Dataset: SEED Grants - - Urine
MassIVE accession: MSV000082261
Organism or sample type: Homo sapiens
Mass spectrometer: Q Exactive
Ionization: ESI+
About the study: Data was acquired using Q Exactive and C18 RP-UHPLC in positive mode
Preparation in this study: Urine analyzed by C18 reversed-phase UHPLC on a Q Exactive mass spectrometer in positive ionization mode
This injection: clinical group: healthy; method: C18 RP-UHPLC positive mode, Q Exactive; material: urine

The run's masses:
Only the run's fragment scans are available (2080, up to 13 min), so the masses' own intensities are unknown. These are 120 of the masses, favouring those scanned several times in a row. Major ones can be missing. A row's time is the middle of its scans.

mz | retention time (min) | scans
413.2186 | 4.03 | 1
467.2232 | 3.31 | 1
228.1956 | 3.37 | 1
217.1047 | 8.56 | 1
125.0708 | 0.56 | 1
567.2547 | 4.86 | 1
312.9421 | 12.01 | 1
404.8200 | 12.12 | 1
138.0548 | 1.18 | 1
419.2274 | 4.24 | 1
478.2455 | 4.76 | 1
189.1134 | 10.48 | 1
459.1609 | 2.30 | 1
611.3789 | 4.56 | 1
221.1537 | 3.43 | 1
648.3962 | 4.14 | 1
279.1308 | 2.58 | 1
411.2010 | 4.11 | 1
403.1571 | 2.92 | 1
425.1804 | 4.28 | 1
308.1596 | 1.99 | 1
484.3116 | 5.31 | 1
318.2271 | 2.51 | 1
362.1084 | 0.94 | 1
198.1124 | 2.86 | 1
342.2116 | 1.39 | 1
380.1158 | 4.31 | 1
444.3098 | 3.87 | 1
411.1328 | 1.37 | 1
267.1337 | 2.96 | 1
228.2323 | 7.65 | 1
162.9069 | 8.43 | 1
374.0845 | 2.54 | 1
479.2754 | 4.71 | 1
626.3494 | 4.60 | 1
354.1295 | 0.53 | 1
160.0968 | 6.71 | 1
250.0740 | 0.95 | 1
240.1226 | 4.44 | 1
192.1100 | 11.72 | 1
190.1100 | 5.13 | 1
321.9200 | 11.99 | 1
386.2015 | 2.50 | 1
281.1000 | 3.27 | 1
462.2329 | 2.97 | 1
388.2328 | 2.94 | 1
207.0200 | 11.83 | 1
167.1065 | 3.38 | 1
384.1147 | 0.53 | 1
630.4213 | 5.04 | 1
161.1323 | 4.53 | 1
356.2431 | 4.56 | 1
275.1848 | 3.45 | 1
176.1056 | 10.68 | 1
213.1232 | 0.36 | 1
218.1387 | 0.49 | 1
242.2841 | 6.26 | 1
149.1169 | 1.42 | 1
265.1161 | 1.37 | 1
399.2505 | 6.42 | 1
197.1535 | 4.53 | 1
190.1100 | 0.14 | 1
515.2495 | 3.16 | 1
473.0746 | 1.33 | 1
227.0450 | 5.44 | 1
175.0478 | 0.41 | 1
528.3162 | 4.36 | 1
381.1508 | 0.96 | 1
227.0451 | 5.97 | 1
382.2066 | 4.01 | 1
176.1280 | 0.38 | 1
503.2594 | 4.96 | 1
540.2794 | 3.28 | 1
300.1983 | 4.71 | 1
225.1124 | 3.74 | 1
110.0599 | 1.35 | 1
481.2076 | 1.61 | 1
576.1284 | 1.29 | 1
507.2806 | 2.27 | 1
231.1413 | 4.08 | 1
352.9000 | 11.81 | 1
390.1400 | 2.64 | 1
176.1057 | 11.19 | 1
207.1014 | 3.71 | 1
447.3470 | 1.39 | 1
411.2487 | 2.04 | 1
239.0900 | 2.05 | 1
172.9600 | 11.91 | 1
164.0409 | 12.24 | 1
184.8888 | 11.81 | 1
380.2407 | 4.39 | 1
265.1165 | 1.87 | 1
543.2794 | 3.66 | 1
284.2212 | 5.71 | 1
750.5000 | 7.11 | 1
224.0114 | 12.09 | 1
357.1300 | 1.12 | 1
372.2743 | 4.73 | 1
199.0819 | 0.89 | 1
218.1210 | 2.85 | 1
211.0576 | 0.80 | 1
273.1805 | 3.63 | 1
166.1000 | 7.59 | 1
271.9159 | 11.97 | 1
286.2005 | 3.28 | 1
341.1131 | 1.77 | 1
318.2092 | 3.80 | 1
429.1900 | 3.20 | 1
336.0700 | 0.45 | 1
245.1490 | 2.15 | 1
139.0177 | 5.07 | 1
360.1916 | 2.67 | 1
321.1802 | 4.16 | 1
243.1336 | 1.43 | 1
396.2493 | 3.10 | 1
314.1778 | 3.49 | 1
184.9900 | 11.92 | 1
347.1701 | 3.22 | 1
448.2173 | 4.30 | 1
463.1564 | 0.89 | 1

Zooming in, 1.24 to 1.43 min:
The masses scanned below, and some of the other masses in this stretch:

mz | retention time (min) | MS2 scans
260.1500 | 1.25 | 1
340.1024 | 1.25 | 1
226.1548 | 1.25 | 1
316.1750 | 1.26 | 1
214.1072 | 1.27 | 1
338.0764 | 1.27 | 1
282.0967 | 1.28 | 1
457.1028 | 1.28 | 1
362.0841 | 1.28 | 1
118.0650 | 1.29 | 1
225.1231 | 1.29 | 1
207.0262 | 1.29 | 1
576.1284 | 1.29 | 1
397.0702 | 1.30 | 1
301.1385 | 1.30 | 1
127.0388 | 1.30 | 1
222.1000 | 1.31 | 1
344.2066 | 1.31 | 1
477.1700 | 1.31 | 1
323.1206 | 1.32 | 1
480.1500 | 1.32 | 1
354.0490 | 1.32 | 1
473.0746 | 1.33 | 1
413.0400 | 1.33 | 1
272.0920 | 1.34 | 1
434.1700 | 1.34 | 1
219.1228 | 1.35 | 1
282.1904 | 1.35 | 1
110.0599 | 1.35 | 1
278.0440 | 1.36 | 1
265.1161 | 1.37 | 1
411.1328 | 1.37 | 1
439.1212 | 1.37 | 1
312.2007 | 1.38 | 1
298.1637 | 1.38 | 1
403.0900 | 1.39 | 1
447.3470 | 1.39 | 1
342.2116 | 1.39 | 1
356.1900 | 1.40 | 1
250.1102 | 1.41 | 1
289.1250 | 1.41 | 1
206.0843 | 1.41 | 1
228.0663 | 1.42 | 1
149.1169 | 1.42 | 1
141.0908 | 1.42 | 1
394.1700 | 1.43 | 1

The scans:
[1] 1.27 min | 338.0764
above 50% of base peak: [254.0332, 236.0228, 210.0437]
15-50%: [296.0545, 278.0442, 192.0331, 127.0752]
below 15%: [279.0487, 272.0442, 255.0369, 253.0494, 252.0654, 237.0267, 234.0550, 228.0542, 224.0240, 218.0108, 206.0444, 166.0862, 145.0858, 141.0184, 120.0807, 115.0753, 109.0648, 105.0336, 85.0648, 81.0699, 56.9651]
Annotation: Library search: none. No confident formula. Low-mass fragments fit 145.0858 C7H13O3+, 127.0752 C7H11O2+, 120.0807 C8H10N+, 85.0648 C5H9O+.

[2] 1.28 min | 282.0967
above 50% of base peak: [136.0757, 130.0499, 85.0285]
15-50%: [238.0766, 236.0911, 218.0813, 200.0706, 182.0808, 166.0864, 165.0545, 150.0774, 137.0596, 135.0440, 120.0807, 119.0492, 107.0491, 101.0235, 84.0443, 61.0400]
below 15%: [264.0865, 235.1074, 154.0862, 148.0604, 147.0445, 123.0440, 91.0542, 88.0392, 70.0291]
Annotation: [M+H]+ of C13H15NO6, probably O=C(O)CCC(=O)NC(Cc1ccc(O)cc1)C(=O)O. Class: Carboxylic acids and derivatives.
Chance of each structure for C13H15NO6 [M+H]+: O=C(O)CCC(=O)NC(Cc1ccc(O)cc1)C(=O)O (0.72); something else (0.28)

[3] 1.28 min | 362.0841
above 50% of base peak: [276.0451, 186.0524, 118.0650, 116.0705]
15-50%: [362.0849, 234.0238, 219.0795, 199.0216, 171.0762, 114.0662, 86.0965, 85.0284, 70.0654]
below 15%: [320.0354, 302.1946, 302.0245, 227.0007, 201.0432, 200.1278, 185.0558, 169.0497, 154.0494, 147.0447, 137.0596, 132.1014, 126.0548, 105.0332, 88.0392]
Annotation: C15H17NNaO8+; most likely C15H17NO8 as [M+Na]+. No structure assigned.

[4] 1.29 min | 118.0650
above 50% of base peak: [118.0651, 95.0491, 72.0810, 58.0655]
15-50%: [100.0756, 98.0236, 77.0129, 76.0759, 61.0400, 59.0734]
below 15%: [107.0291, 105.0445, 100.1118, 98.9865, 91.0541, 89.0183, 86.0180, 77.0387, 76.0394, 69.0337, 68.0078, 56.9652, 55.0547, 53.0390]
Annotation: Ion formula probably C8H8N+.

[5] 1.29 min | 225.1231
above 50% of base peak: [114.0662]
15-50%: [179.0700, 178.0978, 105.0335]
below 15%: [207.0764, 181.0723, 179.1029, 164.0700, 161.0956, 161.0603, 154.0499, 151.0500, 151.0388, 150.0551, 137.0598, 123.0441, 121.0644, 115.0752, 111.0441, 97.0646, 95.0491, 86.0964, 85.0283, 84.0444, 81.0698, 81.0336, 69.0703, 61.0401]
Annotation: Ion formula probably C11H17N2O3+.

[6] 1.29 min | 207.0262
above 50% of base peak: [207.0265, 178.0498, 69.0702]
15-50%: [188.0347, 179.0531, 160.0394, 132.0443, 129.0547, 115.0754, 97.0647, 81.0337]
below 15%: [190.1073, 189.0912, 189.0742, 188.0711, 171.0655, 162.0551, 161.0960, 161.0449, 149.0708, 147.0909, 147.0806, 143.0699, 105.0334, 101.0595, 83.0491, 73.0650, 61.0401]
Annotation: Ion formula probably C8H8NaO5+. This ion alone may not settle the call. Much of the strong signal is not assigned to this ion.

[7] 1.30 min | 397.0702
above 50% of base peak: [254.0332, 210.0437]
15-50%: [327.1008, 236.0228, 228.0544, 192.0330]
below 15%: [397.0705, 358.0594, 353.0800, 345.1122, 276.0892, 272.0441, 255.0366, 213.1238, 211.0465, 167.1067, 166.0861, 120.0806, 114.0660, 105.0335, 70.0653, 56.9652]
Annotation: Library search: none. Ranked ion formulas (unconfirmed): C16H17N2O8S+, score 0.18. Low-mass fragments fit 70.0653 C4H8N+.

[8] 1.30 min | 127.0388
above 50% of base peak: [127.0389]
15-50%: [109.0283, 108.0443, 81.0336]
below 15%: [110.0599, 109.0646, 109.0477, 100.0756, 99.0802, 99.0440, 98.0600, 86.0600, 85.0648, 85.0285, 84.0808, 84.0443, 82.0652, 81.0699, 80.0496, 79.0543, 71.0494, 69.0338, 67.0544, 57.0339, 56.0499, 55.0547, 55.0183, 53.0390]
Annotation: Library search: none. No confident formula. Losses from the precursor: H2O to 109.0283, CO to 99.0440, CH2O2 to 81.0336. Low-mass fragments fit 109.0283 C6H5O2+, 99.0440 C5H7O2+, 81.0336 C5H5O+, 71.0494 C4H7O+, 55.0183 C3H3O+.

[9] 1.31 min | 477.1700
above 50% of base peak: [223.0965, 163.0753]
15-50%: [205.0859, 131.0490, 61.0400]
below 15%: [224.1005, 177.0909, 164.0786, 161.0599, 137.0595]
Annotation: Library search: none. Ranked ion formulas (unconfirmed): C19H29N2O12+, score 0.46.

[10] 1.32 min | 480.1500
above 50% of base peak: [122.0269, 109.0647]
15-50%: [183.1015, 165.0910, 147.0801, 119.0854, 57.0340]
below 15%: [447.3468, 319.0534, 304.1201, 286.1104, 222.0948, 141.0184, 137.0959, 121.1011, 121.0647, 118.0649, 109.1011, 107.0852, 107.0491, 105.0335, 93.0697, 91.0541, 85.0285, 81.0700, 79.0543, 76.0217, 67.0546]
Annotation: C19H30NO11S+; most likely C19H29NO11S as [M+H]+. No structure assigned.

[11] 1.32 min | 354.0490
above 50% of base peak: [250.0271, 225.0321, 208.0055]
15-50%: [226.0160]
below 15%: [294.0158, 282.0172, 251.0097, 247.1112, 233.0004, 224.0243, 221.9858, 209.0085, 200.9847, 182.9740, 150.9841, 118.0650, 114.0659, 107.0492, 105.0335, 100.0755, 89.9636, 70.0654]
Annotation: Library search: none. No confident formula. Low-mass fragments fit 118.0650 C8H8N+, 114.0659 C4H8N3O+, 100.0755 C5H10NO+, 70.0654 C4H8N+.

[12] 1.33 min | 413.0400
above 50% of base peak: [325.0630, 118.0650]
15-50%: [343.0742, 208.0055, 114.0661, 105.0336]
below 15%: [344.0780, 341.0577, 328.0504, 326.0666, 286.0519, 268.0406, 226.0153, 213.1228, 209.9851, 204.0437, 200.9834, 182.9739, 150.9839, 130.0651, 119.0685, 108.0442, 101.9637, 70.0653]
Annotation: Likely iron adduct ion: FeC18H17N2O6+.

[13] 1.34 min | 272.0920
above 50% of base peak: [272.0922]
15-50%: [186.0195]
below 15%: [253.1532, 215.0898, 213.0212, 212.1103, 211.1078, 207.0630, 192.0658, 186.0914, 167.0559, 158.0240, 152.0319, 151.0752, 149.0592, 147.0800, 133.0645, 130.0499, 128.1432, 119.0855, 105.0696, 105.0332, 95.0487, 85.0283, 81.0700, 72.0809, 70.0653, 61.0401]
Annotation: Fragment formulas: 186.0195 C5H9NNaO3S+, 152.0319 C5H7NNaO3+. C10H19NNaO4S+; most likely C10H19NO4S as [M+Na]+. No structure assigned.
Chance of each structure for C10H19NO4S [M+Na]+: N-acetylfelinine*, CC(=O)NC(CSC(C)(C)CCO)C(=O)O (0.38); something else (0.62)

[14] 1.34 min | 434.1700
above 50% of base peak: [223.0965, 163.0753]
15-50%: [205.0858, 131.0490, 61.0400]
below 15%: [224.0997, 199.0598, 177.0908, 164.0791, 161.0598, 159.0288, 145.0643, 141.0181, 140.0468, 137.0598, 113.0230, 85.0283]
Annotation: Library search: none. Ranked ion formulas (unconfirmed): C24H24N3O5+, score 0.64. If right, neutral C24H23N3O5, [M+H]+. If C24H24N3O5+: peaks explained: 223.0965 C12H15O4+, 205.0858 C12H13O3+, 199.0598 C9H11O5+, 163.0753 C10H11O2+, 137.0598 C8H9O2+, 131.0490 C9H7O+.

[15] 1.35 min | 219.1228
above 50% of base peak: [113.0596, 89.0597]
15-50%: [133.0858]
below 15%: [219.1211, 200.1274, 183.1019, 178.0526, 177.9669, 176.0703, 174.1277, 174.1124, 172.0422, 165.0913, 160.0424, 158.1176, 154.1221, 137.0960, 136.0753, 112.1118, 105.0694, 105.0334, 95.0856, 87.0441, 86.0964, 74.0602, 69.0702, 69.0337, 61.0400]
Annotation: Fragment formulas: 133.0858 C6H13O3+, 113.0596 C6H9O2+, 89.0597 C4H9O2+. C10H19O5+; most likely C10H18O5 as [M+H]+. No structure assigned.

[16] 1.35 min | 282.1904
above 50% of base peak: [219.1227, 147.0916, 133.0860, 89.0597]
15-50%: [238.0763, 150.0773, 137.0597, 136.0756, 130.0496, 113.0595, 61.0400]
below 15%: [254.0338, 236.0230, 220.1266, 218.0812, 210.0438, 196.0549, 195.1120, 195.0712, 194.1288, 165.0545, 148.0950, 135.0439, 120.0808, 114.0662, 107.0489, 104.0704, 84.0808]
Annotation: Ion formula probably C12H28NO6+. This ion alone may not settle the call.

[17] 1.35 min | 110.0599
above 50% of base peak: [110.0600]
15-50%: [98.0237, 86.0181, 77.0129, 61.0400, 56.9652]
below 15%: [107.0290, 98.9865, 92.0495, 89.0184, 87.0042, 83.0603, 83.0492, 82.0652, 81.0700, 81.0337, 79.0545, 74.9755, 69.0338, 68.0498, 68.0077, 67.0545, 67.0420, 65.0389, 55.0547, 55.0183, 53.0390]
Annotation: Ion formula probably C6H8NO+. Much of the strong signal is not assigned to this ion.

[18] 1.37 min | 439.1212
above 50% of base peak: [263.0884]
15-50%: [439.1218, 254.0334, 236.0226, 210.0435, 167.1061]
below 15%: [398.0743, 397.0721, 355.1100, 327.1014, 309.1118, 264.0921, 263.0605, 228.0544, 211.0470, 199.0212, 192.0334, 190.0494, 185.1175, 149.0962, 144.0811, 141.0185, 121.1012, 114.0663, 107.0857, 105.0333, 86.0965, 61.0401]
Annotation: Ion formula probably C18H24NaO11+. This ion alone may not settle the call.

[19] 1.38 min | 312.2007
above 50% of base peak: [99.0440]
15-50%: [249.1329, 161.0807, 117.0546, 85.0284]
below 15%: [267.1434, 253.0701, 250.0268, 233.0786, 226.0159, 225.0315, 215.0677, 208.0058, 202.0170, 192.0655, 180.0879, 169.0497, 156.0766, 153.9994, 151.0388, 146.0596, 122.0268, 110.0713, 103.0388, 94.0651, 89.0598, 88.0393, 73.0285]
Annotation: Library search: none. Ranked ion formulas (unconfirmed): C13H30NO7+, score 0.09. Losses from the precursor: C2H7N to 267.1434. Low-mass fragments fit 103.0388 C4H7O3+, 99.0440 C5H7O2+, 89.0598 C4H9O2+, 85.0284 C4H5O2+, 73.0285 C3H5O2+.

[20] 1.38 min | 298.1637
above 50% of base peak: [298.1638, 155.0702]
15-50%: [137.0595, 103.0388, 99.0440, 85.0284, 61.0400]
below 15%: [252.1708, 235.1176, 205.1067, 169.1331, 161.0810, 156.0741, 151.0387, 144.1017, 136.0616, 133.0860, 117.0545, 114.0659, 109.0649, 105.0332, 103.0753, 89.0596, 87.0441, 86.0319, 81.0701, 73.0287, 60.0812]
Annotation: Ion formula probably C15H24NO5+. This ion alone may not settle the call.

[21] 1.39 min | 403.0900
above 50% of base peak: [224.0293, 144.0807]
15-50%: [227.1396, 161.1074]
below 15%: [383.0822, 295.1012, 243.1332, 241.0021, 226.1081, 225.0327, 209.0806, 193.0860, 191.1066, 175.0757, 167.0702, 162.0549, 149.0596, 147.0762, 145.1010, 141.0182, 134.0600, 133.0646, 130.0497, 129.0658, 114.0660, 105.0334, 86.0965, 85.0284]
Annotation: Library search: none. No confident formula. Low-mass fragments fit 161.1074 C10H13N2+, 145.1010 C11H13+, 144.0807 C10H10N+, 130.0497 C5H8NO3+, 114.0660 C4H8N3O+.

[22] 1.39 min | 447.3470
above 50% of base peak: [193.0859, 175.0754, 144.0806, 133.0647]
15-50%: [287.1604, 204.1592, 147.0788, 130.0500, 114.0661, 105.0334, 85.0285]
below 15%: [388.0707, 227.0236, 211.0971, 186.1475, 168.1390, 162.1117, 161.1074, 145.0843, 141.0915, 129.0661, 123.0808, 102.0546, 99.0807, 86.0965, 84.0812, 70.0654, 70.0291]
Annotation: Ion formula probably C28H47O4+. This scan alone may not settle the call.

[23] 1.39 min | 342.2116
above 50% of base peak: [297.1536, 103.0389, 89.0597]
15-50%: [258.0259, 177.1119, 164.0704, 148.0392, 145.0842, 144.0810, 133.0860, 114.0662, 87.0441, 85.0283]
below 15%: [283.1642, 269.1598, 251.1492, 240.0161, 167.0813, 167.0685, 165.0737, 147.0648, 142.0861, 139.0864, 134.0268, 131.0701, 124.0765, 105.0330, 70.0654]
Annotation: Assigned product ions: 297.1536 C12H25O8+, 103.0389 C4H7O3+. Ion formula probably C14H32NO8+.

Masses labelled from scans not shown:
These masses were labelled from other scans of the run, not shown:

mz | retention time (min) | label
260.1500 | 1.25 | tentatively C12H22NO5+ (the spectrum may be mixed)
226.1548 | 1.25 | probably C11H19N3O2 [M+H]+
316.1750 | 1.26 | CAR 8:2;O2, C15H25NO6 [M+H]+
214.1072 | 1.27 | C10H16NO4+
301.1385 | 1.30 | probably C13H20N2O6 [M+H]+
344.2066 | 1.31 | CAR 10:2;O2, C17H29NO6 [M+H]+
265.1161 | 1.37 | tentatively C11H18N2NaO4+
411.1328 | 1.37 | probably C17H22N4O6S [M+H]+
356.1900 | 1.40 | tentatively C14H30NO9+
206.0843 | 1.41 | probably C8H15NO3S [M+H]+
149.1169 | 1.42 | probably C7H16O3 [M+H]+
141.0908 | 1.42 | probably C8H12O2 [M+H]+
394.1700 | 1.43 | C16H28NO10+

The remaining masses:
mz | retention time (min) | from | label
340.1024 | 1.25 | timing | probably [M+H]+ of the molecule that gives 362.0841 (C15H17NO8)
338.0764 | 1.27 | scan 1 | unknown
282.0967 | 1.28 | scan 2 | likely O=C(O)CCC(=O)NC(Cc1ccc(O)cc1)C(=O)O, C13H15NO6 [M+H]+
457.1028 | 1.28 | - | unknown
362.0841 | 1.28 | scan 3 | probably C15H17NO8 [M+Na]+
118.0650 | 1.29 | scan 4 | tentatively C8H8N+
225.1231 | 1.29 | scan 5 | tentatively C11H17N2O3+
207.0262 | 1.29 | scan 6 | tentatively C8H8NaO5+ (the spectrum may be mixed)
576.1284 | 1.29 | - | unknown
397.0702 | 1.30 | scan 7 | unknown
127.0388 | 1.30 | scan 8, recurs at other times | unknown (perhaps background, or a peak's tail)
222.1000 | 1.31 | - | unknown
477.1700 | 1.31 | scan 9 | unknown
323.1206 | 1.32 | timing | probably [M+Na]+ of the molecule that gives 301.1385 (C13H20N2O6)
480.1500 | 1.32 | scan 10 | probably C19H29NO11S [M+H]+
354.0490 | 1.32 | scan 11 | unknown
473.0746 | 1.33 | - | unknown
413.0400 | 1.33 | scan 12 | probably an iron adduct ion
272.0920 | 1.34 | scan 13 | probably C10H19NO4S [M+Na]+
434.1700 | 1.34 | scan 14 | unknown
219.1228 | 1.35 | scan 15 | probably C10H18O5 [M+H]+
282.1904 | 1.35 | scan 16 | tentatively C12H28NO6+
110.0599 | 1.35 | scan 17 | tentatively C6H8NO+ (the spectrum may be mixed)
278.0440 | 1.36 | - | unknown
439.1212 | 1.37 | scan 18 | tentatively C18H24NaO11+
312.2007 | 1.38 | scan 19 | unknown
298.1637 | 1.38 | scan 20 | tentatively C15H24NO5+
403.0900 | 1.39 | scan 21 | unknown
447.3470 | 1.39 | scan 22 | tentatively C28H47O4+
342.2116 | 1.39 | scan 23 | tentatively C14H32NO8+
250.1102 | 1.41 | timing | probably [M+H]+ of the molecule that gives 272.0920 (C10H19NO4S)
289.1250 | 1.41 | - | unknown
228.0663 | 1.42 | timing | probably [M+Na]+ of the molecule that gives 206.0843 (C8H15NO3S)

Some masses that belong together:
- At 1.28 min, 2 masses probably come from one molecule, C15H17NO8: 362.0841 [M+Na]+ and 340.1024 [M+H]+.
- At 1.30 min, 2 masses probably come from one molecule, C13H20N2O6: 301.1385 [M+H]+ and 323.1206 [M+Na]+.
- At 1.34 min, 2 masses probably come from one molecule, C10H19NO4S: 272.0920 [M+Na]+ and 250.1102 [M+H]+.
- At 1.41 min, 2 masses probably come from one molecule, C8H15NO3S: 206.0843 [M+H]+ and 228.0663 [M+Na]+.